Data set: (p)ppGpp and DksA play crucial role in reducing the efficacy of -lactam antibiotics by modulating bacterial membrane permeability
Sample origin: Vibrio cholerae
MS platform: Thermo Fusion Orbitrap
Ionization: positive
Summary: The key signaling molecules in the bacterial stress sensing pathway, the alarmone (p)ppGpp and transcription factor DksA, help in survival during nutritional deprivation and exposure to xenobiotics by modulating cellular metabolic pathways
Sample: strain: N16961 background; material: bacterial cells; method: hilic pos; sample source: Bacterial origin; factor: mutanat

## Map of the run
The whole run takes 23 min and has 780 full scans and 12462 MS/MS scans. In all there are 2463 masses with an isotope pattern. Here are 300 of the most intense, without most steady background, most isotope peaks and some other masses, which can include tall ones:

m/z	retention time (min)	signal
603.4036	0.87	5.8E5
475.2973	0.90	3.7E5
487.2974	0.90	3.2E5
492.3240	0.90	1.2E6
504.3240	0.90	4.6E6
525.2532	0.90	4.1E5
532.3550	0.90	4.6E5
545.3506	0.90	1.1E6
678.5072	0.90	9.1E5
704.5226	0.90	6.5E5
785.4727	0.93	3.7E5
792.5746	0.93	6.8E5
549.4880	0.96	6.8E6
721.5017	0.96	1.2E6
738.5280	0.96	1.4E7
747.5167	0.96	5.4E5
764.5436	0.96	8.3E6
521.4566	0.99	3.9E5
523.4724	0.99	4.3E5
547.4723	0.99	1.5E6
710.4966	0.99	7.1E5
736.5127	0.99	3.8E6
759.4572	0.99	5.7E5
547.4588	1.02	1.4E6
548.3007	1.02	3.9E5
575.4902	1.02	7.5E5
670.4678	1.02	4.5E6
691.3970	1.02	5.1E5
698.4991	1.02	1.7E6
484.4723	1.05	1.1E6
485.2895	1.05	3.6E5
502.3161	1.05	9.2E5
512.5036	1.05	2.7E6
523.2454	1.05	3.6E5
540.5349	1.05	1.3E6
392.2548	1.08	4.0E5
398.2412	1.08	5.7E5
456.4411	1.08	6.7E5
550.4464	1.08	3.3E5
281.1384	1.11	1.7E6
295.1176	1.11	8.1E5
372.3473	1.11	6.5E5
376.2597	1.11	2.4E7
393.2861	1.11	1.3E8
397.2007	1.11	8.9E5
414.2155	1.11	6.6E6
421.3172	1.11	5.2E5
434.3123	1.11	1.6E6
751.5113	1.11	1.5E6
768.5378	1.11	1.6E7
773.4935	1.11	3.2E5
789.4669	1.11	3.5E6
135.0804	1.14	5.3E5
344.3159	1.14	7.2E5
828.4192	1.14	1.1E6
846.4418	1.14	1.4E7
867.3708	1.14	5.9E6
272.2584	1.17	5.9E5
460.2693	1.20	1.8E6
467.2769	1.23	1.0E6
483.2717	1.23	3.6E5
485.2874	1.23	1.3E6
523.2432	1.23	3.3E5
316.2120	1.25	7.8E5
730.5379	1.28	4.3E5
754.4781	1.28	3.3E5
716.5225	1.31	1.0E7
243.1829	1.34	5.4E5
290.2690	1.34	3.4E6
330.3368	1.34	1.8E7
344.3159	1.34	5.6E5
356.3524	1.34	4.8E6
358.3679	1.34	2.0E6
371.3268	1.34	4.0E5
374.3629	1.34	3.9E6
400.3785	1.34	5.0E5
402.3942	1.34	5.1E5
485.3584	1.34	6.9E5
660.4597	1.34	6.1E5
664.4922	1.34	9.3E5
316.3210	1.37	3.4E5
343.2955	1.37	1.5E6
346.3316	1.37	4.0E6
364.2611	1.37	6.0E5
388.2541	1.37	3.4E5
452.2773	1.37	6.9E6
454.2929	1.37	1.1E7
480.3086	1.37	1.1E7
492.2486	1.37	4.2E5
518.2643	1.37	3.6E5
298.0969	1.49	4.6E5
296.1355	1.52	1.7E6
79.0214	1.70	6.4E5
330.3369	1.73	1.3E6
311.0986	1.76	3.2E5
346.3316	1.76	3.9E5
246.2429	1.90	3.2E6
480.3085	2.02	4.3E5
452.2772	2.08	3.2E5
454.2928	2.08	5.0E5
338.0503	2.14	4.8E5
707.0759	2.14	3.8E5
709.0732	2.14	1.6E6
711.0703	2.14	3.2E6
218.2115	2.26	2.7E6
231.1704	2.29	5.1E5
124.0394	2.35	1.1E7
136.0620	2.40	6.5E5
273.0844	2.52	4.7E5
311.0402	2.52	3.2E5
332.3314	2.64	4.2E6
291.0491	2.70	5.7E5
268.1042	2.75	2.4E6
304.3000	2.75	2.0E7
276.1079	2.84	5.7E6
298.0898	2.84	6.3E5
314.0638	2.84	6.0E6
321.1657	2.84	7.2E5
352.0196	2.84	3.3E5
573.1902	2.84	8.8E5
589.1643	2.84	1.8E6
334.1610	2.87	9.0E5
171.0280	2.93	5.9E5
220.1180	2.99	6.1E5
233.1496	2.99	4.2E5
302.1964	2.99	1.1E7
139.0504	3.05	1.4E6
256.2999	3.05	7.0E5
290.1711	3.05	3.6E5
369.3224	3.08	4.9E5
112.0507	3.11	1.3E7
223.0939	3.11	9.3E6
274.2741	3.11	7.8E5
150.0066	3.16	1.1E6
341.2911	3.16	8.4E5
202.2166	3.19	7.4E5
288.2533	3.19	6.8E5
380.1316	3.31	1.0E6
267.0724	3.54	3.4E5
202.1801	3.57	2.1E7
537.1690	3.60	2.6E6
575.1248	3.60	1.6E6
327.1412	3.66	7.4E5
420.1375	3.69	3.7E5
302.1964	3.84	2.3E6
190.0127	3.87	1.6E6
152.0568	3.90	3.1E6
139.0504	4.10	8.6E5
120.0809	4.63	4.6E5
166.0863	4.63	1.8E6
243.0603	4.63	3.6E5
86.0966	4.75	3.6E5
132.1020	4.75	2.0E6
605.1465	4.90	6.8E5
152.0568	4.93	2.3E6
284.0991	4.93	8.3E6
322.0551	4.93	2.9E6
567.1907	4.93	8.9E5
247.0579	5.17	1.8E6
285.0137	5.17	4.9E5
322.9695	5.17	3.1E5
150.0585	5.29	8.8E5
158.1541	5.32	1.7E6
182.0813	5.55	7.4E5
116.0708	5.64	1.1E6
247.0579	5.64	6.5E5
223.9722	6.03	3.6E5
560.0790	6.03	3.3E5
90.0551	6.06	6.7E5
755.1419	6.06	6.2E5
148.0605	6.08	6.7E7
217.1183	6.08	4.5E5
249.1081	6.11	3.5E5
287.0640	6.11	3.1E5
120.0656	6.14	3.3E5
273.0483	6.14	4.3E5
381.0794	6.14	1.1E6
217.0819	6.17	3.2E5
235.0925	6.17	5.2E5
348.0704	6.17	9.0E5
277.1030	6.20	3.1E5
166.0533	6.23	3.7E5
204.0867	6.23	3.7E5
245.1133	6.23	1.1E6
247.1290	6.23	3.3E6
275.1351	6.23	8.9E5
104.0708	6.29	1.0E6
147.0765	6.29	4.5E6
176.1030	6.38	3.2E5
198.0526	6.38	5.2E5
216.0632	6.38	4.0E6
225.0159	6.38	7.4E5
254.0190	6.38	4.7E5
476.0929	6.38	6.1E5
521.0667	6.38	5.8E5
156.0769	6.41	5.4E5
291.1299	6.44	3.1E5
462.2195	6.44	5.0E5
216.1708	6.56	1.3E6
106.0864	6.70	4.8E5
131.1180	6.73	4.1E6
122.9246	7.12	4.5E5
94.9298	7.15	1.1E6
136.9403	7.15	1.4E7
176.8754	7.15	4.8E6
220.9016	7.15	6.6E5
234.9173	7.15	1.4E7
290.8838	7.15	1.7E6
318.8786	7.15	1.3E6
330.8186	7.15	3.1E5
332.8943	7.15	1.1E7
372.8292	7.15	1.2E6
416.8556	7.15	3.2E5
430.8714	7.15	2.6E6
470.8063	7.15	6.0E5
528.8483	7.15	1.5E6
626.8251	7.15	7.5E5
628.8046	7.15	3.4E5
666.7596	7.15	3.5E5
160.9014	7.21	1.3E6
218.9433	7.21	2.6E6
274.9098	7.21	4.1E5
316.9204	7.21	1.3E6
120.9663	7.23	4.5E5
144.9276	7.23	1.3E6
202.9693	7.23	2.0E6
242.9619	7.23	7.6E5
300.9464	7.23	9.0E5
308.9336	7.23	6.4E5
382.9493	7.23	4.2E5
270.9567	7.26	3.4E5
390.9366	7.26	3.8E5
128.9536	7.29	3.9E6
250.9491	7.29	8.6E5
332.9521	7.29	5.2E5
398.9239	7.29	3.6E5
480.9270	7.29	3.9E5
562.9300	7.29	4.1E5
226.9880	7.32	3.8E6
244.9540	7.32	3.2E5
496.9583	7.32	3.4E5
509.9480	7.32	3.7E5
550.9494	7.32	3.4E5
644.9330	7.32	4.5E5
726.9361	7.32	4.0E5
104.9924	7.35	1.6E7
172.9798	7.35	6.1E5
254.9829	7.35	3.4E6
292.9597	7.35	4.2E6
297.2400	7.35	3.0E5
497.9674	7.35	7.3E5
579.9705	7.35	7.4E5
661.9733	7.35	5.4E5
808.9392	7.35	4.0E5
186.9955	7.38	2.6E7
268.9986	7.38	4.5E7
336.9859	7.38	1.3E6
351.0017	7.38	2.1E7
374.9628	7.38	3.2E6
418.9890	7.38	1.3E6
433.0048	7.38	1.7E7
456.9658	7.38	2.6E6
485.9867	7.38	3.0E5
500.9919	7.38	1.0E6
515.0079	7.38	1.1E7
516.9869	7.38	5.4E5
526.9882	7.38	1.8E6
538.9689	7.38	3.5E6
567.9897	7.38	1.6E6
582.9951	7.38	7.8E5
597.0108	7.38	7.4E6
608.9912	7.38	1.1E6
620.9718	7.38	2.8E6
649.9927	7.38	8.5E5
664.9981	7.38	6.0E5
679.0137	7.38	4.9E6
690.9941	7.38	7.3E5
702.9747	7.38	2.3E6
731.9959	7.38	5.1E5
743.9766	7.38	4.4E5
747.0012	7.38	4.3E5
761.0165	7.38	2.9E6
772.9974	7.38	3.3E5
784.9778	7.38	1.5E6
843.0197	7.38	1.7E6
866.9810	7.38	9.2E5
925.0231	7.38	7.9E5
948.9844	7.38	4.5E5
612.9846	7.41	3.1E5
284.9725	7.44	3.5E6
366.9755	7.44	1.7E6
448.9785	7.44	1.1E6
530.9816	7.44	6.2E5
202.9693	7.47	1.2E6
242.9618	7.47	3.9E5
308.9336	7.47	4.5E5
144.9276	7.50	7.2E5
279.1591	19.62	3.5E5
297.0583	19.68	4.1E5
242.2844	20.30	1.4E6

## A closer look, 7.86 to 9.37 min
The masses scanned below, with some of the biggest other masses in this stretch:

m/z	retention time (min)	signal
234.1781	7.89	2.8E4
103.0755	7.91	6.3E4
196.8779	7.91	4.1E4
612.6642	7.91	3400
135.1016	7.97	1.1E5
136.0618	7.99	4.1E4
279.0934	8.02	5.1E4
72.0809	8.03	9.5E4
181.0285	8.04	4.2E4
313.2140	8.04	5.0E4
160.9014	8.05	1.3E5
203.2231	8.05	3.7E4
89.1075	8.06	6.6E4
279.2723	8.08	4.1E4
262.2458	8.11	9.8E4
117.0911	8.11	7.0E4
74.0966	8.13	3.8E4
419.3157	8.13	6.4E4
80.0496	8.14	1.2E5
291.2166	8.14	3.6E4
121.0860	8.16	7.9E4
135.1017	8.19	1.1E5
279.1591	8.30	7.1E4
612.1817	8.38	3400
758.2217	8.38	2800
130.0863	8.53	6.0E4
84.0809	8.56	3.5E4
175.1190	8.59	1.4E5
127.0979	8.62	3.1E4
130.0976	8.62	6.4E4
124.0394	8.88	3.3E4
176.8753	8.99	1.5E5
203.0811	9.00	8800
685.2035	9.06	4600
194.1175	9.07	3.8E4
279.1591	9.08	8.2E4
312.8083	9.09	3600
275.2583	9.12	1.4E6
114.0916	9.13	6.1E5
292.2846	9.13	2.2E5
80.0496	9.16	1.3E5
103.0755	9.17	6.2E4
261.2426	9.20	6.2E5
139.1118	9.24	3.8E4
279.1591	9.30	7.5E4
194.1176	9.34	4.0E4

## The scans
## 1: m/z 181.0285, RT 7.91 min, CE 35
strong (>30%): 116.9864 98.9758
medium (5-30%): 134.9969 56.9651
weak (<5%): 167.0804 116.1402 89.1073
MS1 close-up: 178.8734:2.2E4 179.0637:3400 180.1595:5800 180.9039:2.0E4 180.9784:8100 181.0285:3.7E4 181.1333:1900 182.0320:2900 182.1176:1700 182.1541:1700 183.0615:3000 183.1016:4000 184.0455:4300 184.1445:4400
Likely inorganic or metal-containing ion.

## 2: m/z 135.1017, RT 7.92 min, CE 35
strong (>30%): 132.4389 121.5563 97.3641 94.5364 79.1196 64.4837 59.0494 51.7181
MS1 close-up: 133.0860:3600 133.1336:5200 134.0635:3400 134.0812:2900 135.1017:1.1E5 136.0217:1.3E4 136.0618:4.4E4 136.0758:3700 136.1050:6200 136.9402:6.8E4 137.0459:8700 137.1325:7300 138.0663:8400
The ion is C6H15O3+. A better scan would help confirm this. Some main peaks are unassigned, so the spectrum may be mixed.

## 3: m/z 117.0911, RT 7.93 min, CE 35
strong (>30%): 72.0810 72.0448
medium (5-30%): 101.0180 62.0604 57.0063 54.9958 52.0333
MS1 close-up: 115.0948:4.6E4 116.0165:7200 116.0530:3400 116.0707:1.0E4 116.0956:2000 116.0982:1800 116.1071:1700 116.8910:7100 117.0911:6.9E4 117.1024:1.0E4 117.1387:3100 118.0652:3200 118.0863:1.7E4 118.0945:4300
Ion C6H13O2+, likely [M+H]+ of C6H12O2; structure open. Some main peaks are unassigned, so the spectrum may be mixed.

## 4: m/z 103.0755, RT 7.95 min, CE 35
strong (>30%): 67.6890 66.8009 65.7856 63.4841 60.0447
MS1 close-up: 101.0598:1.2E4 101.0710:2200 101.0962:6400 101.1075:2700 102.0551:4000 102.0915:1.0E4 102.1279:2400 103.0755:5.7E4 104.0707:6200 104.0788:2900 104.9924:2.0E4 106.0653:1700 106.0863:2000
The ion is C5H11O2+. A better scan would help confirm this. Some main peaks are unassigned, so the spectrum may be mixed.

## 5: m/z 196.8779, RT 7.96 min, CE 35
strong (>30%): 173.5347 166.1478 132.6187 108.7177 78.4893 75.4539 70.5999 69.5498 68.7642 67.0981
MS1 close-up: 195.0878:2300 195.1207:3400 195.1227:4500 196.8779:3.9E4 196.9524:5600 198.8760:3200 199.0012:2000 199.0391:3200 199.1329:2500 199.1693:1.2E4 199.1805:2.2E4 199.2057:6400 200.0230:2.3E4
Likely inorganic or metal-containing ion. A better scan would help confirm this.

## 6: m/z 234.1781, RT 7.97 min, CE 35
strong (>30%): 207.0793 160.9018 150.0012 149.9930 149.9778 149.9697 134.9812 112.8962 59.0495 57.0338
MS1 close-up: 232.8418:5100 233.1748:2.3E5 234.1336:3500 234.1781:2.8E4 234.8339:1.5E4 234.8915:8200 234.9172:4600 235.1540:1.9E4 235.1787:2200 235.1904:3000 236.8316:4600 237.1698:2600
The ion is C12H25O4+. What was isolated is the M+1 isotope of that ion. The spectrum may be mixed.

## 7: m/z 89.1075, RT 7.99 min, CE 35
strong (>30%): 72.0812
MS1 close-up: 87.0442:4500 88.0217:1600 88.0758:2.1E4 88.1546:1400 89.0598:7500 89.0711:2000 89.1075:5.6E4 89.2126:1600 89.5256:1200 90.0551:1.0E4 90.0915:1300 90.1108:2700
Ion C4H13N2+, likely [M+H]+ of C4H12N2; structure open. Class: Organonitrogen compounds. A better scan would help confirm this.
Ranked candidates for C4H12N2 [M+H]+:
- Putrescine, NCCCCN: 14%
- 1,1-Dimethylethylenediamine, CN(C)CCN: 5%
- 3-aminopropyl(methanidyl)azanium, [CH2-][NH2+]CCCN: 4%
- N-Ethylethylenediamine, CCNCCN: 4%
- something else: 73%
Fragment ions:
- m/z 72.0812 C4H10N+

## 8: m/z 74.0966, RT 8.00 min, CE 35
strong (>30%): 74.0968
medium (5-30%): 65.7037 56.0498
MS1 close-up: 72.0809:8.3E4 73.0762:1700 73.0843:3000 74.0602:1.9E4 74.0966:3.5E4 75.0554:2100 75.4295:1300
The ion is C4H12N+. A better scan would help confirm this.

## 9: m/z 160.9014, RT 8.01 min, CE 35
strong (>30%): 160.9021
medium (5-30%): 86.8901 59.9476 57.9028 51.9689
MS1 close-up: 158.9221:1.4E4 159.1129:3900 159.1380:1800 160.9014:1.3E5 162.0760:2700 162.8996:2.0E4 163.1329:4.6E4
Likely inorganic or metal-containing ion.

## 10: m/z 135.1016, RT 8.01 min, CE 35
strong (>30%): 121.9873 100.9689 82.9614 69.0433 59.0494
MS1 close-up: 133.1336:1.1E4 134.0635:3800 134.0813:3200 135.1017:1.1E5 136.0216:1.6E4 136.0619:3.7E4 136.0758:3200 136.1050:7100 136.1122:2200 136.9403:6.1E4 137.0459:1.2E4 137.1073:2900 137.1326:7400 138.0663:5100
Ion C6H15O3+, likely [M+H]+ of C6H14O3; structure open. Some main peaks are unassigned, so the spectrum may be mixed.

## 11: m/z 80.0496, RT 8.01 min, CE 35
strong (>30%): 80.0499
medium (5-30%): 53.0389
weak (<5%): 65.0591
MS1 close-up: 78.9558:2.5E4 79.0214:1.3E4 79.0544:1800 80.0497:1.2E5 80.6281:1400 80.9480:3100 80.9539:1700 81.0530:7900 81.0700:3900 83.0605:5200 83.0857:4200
The ion is C5H6N+. A better scan would help confirm this.
Fragment ions:
- m/z 80.0499 C5H6N+ (precursor)
- m/z 53.0389 C4H5+

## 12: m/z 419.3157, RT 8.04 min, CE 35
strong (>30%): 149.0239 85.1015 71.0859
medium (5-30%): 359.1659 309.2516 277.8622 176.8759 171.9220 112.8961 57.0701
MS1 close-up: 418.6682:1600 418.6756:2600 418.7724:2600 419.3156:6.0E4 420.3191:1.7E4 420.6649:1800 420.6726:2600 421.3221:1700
Ion C26H43O4+, likely [M+H]+ of C26H42O4; structure open. Class: Benzene and substituted derivatives. A better scan would help confirm this.
Fragment ions:
- m/z 149.0239 C8H5O3+
- m/z 85.1015 C6H13+
- m/z 71.0859 C5H11+
- m/z 57.0701 C4H9+

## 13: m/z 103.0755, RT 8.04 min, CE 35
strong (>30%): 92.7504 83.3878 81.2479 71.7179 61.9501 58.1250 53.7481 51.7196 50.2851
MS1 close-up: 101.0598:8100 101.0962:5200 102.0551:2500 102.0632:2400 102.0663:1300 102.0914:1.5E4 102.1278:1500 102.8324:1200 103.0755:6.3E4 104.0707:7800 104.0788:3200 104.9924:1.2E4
The ion is C5H11O2+. A better scan would help confirm this. Some main peaks are unassigned, so the spectrum may be mixed.

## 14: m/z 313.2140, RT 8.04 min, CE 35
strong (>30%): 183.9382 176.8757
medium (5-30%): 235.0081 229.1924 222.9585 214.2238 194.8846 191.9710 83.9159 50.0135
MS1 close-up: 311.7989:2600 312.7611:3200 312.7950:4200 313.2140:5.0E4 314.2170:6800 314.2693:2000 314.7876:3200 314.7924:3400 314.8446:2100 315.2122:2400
The ion is C16H34KO3+. This ion alone may not settle the call. Some main peaks are unassigned, so the spectrum may be mixed.

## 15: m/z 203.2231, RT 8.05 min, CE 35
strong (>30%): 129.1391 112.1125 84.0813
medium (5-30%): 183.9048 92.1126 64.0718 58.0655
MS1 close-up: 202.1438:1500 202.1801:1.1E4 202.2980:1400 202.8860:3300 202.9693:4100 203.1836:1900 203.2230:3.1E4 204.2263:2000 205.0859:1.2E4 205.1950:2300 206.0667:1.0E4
[M+H]+ of C10H26N4: Spermine, NCCCNCCCCNCCCN. Class: Organonitrogen compounds.
Ranked candidates for C10H26N4 [M+H]+:
- Spermine, NCCCNCCCCNCCCN: 91%
- something else: 9%
Fragment ions:
- m/z 129.1391 C7H17N2+ (piece *CCCCNCCCN)
- m/z 84.0813 C5H10N+
- m/z 58.0655 C3H8N+

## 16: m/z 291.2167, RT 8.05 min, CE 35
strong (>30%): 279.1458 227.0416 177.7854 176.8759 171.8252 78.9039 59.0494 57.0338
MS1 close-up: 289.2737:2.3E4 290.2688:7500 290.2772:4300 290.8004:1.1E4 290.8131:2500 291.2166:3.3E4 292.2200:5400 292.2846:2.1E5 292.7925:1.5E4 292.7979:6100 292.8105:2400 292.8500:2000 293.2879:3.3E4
Tentative composition C15H31O5+. Some main peaks are unassigned, so the spectrum may be mixed.

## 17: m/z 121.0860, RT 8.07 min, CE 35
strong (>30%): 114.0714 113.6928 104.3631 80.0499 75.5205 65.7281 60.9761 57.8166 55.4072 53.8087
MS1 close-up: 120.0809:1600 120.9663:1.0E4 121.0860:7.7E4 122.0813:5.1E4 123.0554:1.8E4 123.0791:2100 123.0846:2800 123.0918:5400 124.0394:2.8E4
Tentative composition C5H13O3+. Some main peaks are unassigned, so the spectrum may be mixed.

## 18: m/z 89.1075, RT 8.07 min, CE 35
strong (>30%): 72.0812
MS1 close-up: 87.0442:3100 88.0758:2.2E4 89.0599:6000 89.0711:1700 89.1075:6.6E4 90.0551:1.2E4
Ion C4H13N2+, likely [M+H]+ of C4H12N2; structure open. Class: Organonitrogen compounds. A better scan would help confirm this.
Ranked candidates for C4H12N2 [M+H]+:
- Putrescine, NCCCCN: 33%
- 3-aminopropyl(methanidyl)azanium, [CH2-][NH2+]CCCN: 4%
- 1-N'-ethylethane-1,1-diamine, CCNC(C)N: 3%
- something else: 60%
Fragment ions:
- m/z 72.0812 C4H10N+

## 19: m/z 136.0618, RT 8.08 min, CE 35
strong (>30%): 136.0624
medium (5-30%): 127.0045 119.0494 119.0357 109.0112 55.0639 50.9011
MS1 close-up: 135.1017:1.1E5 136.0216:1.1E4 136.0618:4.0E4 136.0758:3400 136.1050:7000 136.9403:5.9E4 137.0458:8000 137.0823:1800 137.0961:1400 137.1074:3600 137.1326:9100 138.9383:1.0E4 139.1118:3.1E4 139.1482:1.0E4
The ion is C5H6N5+.

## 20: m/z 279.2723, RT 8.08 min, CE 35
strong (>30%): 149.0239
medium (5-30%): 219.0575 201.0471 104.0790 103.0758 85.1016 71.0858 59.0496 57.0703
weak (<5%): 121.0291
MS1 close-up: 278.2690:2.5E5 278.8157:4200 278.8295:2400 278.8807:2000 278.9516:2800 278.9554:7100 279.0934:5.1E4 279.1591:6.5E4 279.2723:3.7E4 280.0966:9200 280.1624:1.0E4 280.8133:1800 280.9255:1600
The ion is C15H36NO3+. What was isolated is the M+1 isotope of that ion. The spectrum may be mixed.

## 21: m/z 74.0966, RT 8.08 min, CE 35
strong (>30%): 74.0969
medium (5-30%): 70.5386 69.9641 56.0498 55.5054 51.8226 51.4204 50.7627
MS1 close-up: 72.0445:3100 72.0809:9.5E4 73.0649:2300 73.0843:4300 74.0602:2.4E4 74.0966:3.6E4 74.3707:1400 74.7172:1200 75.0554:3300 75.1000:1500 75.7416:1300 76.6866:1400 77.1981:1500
The ion is C4H12N+. A better scan would help confirm this.

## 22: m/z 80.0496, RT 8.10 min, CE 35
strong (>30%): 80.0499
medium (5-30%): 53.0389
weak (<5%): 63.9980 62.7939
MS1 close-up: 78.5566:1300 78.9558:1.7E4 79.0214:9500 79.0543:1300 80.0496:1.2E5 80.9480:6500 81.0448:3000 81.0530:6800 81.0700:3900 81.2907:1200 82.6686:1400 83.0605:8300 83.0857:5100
The ion is C5H6N+.
Fragment ions:
- m/z 80.0499 C5H6N+ (precursor)
- m/z 53.0389 C4H5+

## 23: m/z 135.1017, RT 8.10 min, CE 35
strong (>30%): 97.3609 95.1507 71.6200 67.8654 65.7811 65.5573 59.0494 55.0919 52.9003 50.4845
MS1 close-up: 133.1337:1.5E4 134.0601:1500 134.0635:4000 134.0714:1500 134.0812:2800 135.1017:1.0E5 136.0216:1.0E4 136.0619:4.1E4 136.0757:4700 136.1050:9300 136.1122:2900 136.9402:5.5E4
The ion is C6H15O3+. A better scan would help confirm this. Some main peaks are unassigned, so the spectrum may be mixed.

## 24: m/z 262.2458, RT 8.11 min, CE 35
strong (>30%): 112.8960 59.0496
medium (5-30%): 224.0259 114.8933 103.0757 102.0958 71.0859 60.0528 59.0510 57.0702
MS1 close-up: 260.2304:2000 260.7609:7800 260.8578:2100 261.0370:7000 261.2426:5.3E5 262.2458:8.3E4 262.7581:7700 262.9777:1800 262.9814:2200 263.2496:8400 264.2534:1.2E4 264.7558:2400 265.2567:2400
Ion C15H33O3+, likely [M+H]+ of C15H32O3; structure open. Class: Organooxygen compounds. What was isolated is the M+1 isotope of that ion.

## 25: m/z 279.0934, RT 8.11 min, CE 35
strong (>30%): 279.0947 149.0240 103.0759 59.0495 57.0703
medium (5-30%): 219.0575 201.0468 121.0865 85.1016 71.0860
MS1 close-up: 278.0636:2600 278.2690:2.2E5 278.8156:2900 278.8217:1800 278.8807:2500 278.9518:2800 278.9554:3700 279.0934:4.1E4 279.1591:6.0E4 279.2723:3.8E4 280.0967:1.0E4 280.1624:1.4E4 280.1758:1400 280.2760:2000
Tentative composition C18H16OP+. Some main peaks are unassigned, so the spectrum may be mixed. The spectrum may be mixed.

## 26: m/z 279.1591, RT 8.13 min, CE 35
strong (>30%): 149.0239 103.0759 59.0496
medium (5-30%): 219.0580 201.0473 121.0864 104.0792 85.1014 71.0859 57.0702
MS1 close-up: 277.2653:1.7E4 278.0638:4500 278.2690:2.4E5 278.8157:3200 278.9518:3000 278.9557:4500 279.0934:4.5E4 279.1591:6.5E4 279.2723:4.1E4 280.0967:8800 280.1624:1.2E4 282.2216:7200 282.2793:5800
Ion C16H23O4+, likely [M+H]+ of C16H22O4; structure open. Class: Benzene and substituted derivatives. The spectrum may be mixed.
Ranked candidates for C16H22O4 [M+H]+:
- Octyl hydrogen phthalate, CCCCCCCCOC(=O)c1ccccc1C(=O)O: 16%
- Diisobutyl phthalate, CC(C)COC(=O)c1ccccc1C(=O)OCC(C)C: 7%
- Dibutyl phthalate, CCCCOC(=O)c1ccccc1C(=O)OCCCC: 5%
- something else: 72%
Fragment ions:
- m/z 149.0239 C8H5O3+
- m/z 121.0864 C5H13O3+
- m/z 103.0759 C5H11O2+
- m/z 85.1014 C6H13+
- m/z 71.0859 C5H11+
- m/z 59.0496 C3H7O+
- m/z 57.0702 C4H9+

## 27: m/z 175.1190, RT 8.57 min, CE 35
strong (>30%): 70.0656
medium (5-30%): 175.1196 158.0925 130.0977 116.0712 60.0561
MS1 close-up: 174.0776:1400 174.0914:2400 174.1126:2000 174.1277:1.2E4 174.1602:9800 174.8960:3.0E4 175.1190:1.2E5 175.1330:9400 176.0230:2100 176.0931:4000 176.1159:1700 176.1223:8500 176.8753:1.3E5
Tentatively Arginine, NC(N)=NCCCC(N)C(=O)O (C6H14N4O2, [M+H]+). Class: Carboxylic acids and derivatives.
Ranked candidates for C6H14N4O2 [M+H]+:
- Arginine, NC(N)=NCCCC(N)C(=O)O: 68%
- something else: 32%
Fragment ions:
- m/z 175.1196 C6H15N4O2+ (precursor)
- m/z 158.0925 C6H12N3O2+
- m/z 130.0977 C5H12N3O+
- m/z 116.0712 C5H10NO2+
- m/z 70.0656 C4H8N+

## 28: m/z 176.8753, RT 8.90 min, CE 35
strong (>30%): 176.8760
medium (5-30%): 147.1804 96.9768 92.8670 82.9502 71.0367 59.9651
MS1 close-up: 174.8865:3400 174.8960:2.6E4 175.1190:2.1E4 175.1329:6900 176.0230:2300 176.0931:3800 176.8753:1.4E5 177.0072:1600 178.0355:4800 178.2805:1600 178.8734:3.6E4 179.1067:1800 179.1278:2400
Likely inorganic or metal-containing ion.

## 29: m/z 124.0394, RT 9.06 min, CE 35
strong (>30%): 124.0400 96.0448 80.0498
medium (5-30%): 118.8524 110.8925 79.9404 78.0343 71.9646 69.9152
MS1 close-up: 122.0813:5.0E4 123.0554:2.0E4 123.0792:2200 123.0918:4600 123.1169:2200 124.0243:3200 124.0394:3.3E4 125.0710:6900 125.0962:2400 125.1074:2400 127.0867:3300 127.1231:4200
Tentatively nicotinic acid, O=C(O)c1cccnc1 (C6H5NO2, [M+H]+). Class: Pyridines and derivatives.
Ranked candidates for C6H5NO2 [M+H]+:
- nicotinic acid, O=C(O)c1cccnc1: 61%
- Isonicotinic acid, O=C(O)c1ccncc1: 18%
- something else: 21%
Fragment ions:
- m/z 124.0400 C6H6NO2+ (precursor)
- m/z 96.0448 C5H6NO+
- m/z 80.0498 C5H6N+
- m/z 78.0343 C5H4N+

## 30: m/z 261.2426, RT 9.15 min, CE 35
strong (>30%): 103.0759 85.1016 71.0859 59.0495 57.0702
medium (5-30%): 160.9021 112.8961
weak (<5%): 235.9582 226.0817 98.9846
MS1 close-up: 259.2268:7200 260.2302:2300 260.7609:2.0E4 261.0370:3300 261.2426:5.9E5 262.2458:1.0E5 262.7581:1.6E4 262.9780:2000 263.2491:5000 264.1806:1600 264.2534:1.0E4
Ion C15H33O3+, likely [M+H]+ of C15H32O3; structure open. Class: Organooxygen compounds.
Ranked candidates for C15H32O3 [M+H]+:
- 1-[2-(2-methoxyethoxy)ethoxy]decane, CCCCCCCCCCOCCOCCOC: 45%
- something else: 55%
Fragment ions:
- m/z 103.0759 C5H11O2+
- m/z 85.1016 C6H13+
- m/z 71.0859 C5H11+
- m/z 59.0495 C3H7O+
- m/z 57.0702 C4H9+

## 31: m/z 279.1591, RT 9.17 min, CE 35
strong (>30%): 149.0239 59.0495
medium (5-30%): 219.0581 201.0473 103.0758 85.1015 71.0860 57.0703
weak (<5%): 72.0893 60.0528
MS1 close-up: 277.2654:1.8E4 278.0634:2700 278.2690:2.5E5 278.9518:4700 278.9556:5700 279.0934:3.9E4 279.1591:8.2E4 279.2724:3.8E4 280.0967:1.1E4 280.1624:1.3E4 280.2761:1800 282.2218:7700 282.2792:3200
The ion is C16H23O4+. Class: Benzene and substituted derivatives.
Ranked candidates for C16H22O4 [M+H]+:
- Octyl hydrogen phthalate, CCCCCCCCOC(=O)c1ccccc1C(=O)O: 19%
- Diisobutyl phthalate, CC(C)COC(=O)c1ccccc1C(=O)OCC(C)C: 7%
- Dibutyl phthalate, CCCCOC(=O)c1ccccc1C(=O)OCCCC: 5%
- something else: 69%
Fragment ions:
- m/z 149.0239 C8H5O3+
- m/z 103.0758 C5H11O2+
- m/z 85.1015 C6H13+
- m/z 71.0860 C5H11+
- m/z 59.0495 C3H7O+
- m/z 57.0703 C4H9+

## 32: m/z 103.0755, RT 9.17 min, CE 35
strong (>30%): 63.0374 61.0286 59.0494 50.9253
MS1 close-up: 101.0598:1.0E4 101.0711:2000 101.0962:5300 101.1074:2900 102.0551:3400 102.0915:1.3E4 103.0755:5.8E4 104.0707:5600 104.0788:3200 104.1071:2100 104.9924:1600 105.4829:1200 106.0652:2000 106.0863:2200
The ion is C5H11O2+. Possibly formed in the source.
Fragment ions:
- m/z 61.0286 C2H5O2+
- m/z 59.0494 C3H7O+

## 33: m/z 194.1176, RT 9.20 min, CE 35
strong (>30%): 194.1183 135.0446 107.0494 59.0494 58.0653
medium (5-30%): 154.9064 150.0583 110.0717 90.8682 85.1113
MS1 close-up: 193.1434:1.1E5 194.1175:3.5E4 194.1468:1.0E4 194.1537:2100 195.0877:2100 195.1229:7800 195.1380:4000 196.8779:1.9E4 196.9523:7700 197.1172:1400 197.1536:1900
The ion is C11H16NO2+.
Ranked candidates for C11H16NO2 [M]+:
- (4-carboxyphenyl)methyl-trimethylazanium, C[N+](C)(C)Cc1ccc(C(=O)O)cc1: 33%
- something else: 67%
Fragment ions:
- m/z 194.1183 C11H16NO2+ (precursor)
- m/z 135.0446 C8H7O2+
- m/z 107.0494 C7H7O+
- m/z 59.0494 C3H7O+
- m/z 58.0653 C3H8N+

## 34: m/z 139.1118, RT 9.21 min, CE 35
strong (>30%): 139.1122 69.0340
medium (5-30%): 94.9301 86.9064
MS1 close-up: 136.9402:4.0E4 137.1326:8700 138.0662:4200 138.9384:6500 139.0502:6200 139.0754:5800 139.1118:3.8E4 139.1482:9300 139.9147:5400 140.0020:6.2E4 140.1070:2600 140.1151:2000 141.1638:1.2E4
The ion is C9H15O+.
Ranked candidates for C9H14O [M+H]+:
- Isophorone, CC1=CC(=O)CC(C)(C)C1: 34%
- something else: 66%
Fragment ions:
- m/z 139.1122 C9H15O+ (precursor)
- m/z 69.0340 C4H5O+

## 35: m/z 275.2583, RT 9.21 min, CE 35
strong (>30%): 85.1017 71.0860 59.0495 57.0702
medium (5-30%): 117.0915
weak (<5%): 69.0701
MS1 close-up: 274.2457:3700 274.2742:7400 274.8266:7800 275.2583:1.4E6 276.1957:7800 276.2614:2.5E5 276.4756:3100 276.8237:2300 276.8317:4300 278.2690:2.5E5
Ion C16H35O3+, likely [M+H]+ of C16H34O3; structure open.
Ranked candidates for C16H34O3 [M+H]+:
- 1-(1-decoxypropan-2-yloxy)propan-2-ol, CCCCCCCCCCOCC(C)OCC(C)O: 11%
- CC(C)CCCC(C)CCOCC(C)OCC(C)O (in silico): 8%
- something else: 81%
Fragment ions:
- m/z 117.0915 C6H13O2+
- m/z 85.1017 C6H13+
- m/z 71.0860 C5H11+
- m/z 59.0495 C3H7O+
- m/z 57.0702 C4H9+

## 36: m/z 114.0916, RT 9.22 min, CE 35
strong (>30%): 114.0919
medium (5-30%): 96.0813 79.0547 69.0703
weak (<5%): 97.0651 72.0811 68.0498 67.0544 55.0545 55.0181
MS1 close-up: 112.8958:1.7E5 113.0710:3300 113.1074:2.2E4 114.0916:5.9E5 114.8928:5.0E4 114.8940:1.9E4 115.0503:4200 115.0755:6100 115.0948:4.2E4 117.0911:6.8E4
The ion is C6H12NO+.
Fragment ions:
- m/z 114.0919 C6H12NO+ (precursor)
- m/z 97.0651 C6H9O+
- m/z 96.0813 C6H10N+
- m/z 79.0547 C6H7+
- m/z 72.0811 C4H10N+
- m/z 69.0703 C5H9+
- m/z 68.0498 C4H6N+
- m/z 67.0544 C5H7+
- m/z 55.0545 C4H7+
- m/z 55.0181 C3H3O+

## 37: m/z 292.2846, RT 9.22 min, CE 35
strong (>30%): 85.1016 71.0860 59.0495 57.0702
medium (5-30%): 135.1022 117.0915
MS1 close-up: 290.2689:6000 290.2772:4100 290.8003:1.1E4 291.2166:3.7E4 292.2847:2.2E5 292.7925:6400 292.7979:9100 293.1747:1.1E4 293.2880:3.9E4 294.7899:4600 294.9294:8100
Ion C16H38NO3+, likely [M+NH4]+ of C16H34O3; structure open.
Fragment ions:
- m/z 135.1022 C6H15O3+
- m/z 117.0915 C6H13O2+
- m/z 85.1016 C6H13+
- m/z 71.0860 C5H11+
- m/z 59.0495 C3H7O+
- m/z 57.0702 C4H9+

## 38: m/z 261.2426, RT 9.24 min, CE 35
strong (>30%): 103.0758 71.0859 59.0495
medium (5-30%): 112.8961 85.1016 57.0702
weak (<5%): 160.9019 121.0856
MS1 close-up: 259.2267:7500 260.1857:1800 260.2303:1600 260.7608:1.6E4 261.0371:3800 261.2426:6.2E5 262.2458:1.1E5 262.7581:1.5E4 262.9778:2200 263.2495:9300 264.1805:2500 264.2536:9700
Ion C15H33O3+, likely [M+H]+ of C15H32O3; structure open. Class: Organooxygen compounds.
Ranked candidates for C15H32O3 [M+H]+:
- 1-[2-(2-methoxyethoxy)ethoxy]decane, CCCCCCCCCCOCCOCCOC: 45%
- something else: 55%
Fragment ions:
- m/z 103.0758 C5H11O2+
- m/z 85.1016 C6H13+
- m/z 71.0859 C5H11+
- m/z 59.0495 C3H7O+
- m/z 57.0702 C4H9+

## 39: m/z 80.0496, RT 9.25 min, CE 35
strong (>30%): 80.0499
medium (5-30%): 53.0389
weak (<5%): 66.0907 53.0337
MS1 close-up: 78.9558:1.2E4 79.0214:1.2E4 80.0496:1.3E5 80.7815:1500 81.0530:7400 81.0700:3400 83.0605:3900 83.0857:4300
The ion is C5H6N+.
Fragment ions:
- m/z 80.0499 C5H6N+ (precursor)
- m/z 53.0389 C4H5+

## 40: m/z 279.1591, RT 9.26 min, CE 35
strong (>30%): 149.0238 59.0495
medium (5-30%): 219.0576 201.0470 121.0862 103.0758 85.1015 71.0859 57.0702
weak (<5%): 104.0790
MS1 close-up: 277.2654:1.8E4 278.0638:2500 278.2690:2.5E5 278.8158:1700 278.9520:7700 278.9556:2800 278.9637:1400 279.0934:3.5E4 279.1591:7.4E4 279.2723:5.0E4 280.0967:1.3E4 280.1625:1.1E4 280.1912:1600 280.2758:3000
The ion is C16H23O4+. Class: Benzene and substituted derivatives.
Ranked candidates for C16H22O4 [M+H]+:
- Octyl hydrogen phthalate, CCCCCCCCOC(=O)c1ccccc1C(=O)O: 21%
- Diisobutyl phthalate, CC(C)COC(=O)c1ccccc1C(=O)OCC(C)C: 8%
- Dibutyl phthalate, CCCCOC(=O)c1ccccc1C(=O)OCCCC: 5%
- something else: 66%
Fragment ions:
- m/z 149.0238 C8H5O3+
- m/z 121.0862 C5H13O3+
- m/z 103.0758 C5H11O2+
- m/z 85.1015 C6H13+
- m/z 71.0859 C5H11+
- m/z 59.0495 C3H7O+
- m/z 57.0702 C4H9+

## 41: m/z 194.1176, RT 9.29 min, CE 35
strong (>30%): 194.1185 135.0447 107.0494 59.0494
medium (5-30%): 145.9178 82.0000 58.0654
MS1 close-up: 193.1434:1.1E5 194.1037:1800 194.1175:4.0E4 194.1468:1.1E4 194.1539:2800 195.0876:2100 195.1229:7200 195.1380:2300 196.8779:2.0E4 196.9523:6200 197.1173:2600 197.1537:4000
The ion is C11H16NO2+.
Ranked candidates for C11H16NO2 [M]+:
- (4-carboxyphenyl)methyl-trimethylazanium, C[N+](C)(C)Cc1ccc(C(=O)O)cc1: 33%
- something else: 67%
Fragment ions:
- m/z 194.1185 C11H16NO2+ (precursor)
- m/z 135.0447 C8H7O2+
- m/z 107.0494 C7H7O+
- m/z 59.0494 C3H7O+
- m/z 58.0654 C3H8N+

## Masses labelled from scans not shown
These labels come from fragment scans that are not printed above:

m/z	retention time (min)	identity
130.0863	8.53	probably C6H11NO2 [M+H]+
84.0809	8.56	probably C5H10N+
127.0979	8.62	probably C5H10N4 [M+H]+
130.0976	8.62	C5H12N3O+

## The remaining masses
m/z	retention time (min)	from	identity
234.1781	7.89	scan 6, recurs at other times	perhaps an isotope peak of C12H25O4+ (perhaps background, or a peak's tail)
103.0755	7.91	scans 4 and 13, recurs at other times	probably C5H11O2+ (the spectrum may be mixed) (perhaps background, or a peak's tail)
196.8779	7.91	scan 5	probably an inorganic or metal-containing ion
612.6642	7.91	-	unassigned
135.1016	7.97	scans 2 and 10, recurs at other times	probably C6H14O3 [M+H]+ (the spectrum may be mixed) (perhaps background, or a peak's tail)
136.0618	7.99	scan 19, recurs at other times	probably C5H6N5+ (perhaps background, or a peak's tail)
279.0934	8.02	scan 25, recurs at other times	tentatively C18H16OP+ (the spectrum may be mixed) (perhaps background, or a peak's tail)
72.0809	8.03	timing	probably [M+H-NH3]+ of the molecule that gives 89.1075 (C4H12N2)
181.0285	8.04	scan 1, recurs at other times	probably an inorganic or metal-containing ion (perhaps background, or a peak's tail)
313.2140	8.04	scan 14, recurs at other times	probably C16H34KO3+ (the spectrum may be mixed) (perhaps background, or a peak's tail)
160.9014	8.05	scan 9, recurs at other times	probably an inorganic or metal-containing ion (perhaps background, or a peak's tail)
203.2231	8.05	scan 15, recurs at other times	Spermine, C10H26N4 [M+H]+ (perhaps background, or a peak's tail)
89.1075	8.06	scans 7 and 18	probably C4H12N2 [M+H]+
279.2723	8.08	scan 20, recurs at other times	perhaps an isotope peak of C15H36NO3+ (perhaps background, or a peak's tail)
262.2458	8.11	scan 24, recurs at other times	perhaps an isotope peak of C15H33O3+ (perhaps background, or a peak's tail)
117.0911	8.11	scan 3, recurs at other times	probably C6H12O2 [M+H]+ (the spectrum may be mixed) (perhaps background, or a peak's tail)
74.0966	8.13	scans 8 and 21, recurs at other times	probably C4H12N+ (perhaps background, or a peak's tail)
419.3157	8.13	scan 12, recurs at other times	probably C26H42O4 [M+H]+ (perhaps background, or a peak's tail)
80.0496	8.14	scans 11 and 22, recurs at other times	probably C5H6N+ (perhaps background, or a peak's tail)
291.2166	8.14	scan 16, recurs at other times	tentatively C15H31O5+ (the spectrum may be mixed) (perhaps background, or a peak's tail)
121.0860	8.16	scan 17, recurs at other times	tentatively C5H13O3+ (the spectrum may be mixed) (perhaps background, or a peak's tail)
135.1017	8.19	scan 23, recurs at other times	probably C6H15O3+ (the spectrum may be mixed) (perhaps background, or a peak's tail)
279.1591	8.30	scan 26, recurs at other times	probably C16H22O4 [M+H]+ (the spectrum may be mixed) (perhaps background, or a peak's tail)
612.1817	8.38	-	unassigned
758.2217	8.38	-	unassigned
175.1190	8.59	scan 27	tentatively Arginine, C6H14N4O2 [M+H]+
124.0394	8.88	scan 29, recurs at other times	tentatively nicotinic acid, C6H5NO2 [M+H]+ (perhaps background, or a peak's tail)
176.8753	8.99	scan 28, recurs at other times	probably an inorganic or metal-containing ion (perhaps background, or a peak's tail)
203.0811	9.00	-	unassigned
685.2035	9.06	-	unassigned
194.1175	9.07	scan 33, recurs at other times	C11H16NO2+ (perhaps background, or a peak's tail)
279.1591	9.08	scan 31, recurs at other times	C16H23O4+ (perhaps background, or a peak's tail)
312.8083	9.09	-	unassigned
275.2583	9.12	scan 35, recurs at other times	probably C16H34O3 [M+H]+ (perhaps background, or a peak's tail)
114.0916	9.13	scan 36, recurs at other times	C6H12NO+ (perhaps background, or a peak's tail)
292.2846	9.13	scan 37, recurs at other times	probably C16H34O3 [M+NH4]+ (perhaps background, or a peak's tail)
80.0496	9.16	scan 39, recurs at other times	C5H6N+ (perhaps background, or a peak's tail)
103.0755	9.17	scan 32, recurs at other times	C5H11O2+ (perhaps background, or a peak's tail)
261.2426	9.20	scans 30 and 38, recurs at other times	probably C15H32O3 [M+H]+ (perhaps background, or a peak's tail)
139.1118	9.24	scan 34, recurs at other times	C9H15O+ (perhaps background, or a peak's tail)
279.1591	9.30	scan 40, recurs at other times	C16H23O4+ (perhaps background, or a peak's tail)
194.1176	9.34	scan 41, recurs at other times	C11H16NO2+ (perhaps background, or a peak's tail)

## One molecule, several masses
- At 8.06 min, 2 masses probably come from one molecule, C4H12N2: 89.1075 [M+H]+ and 72.0809 [M+H-NH3]+.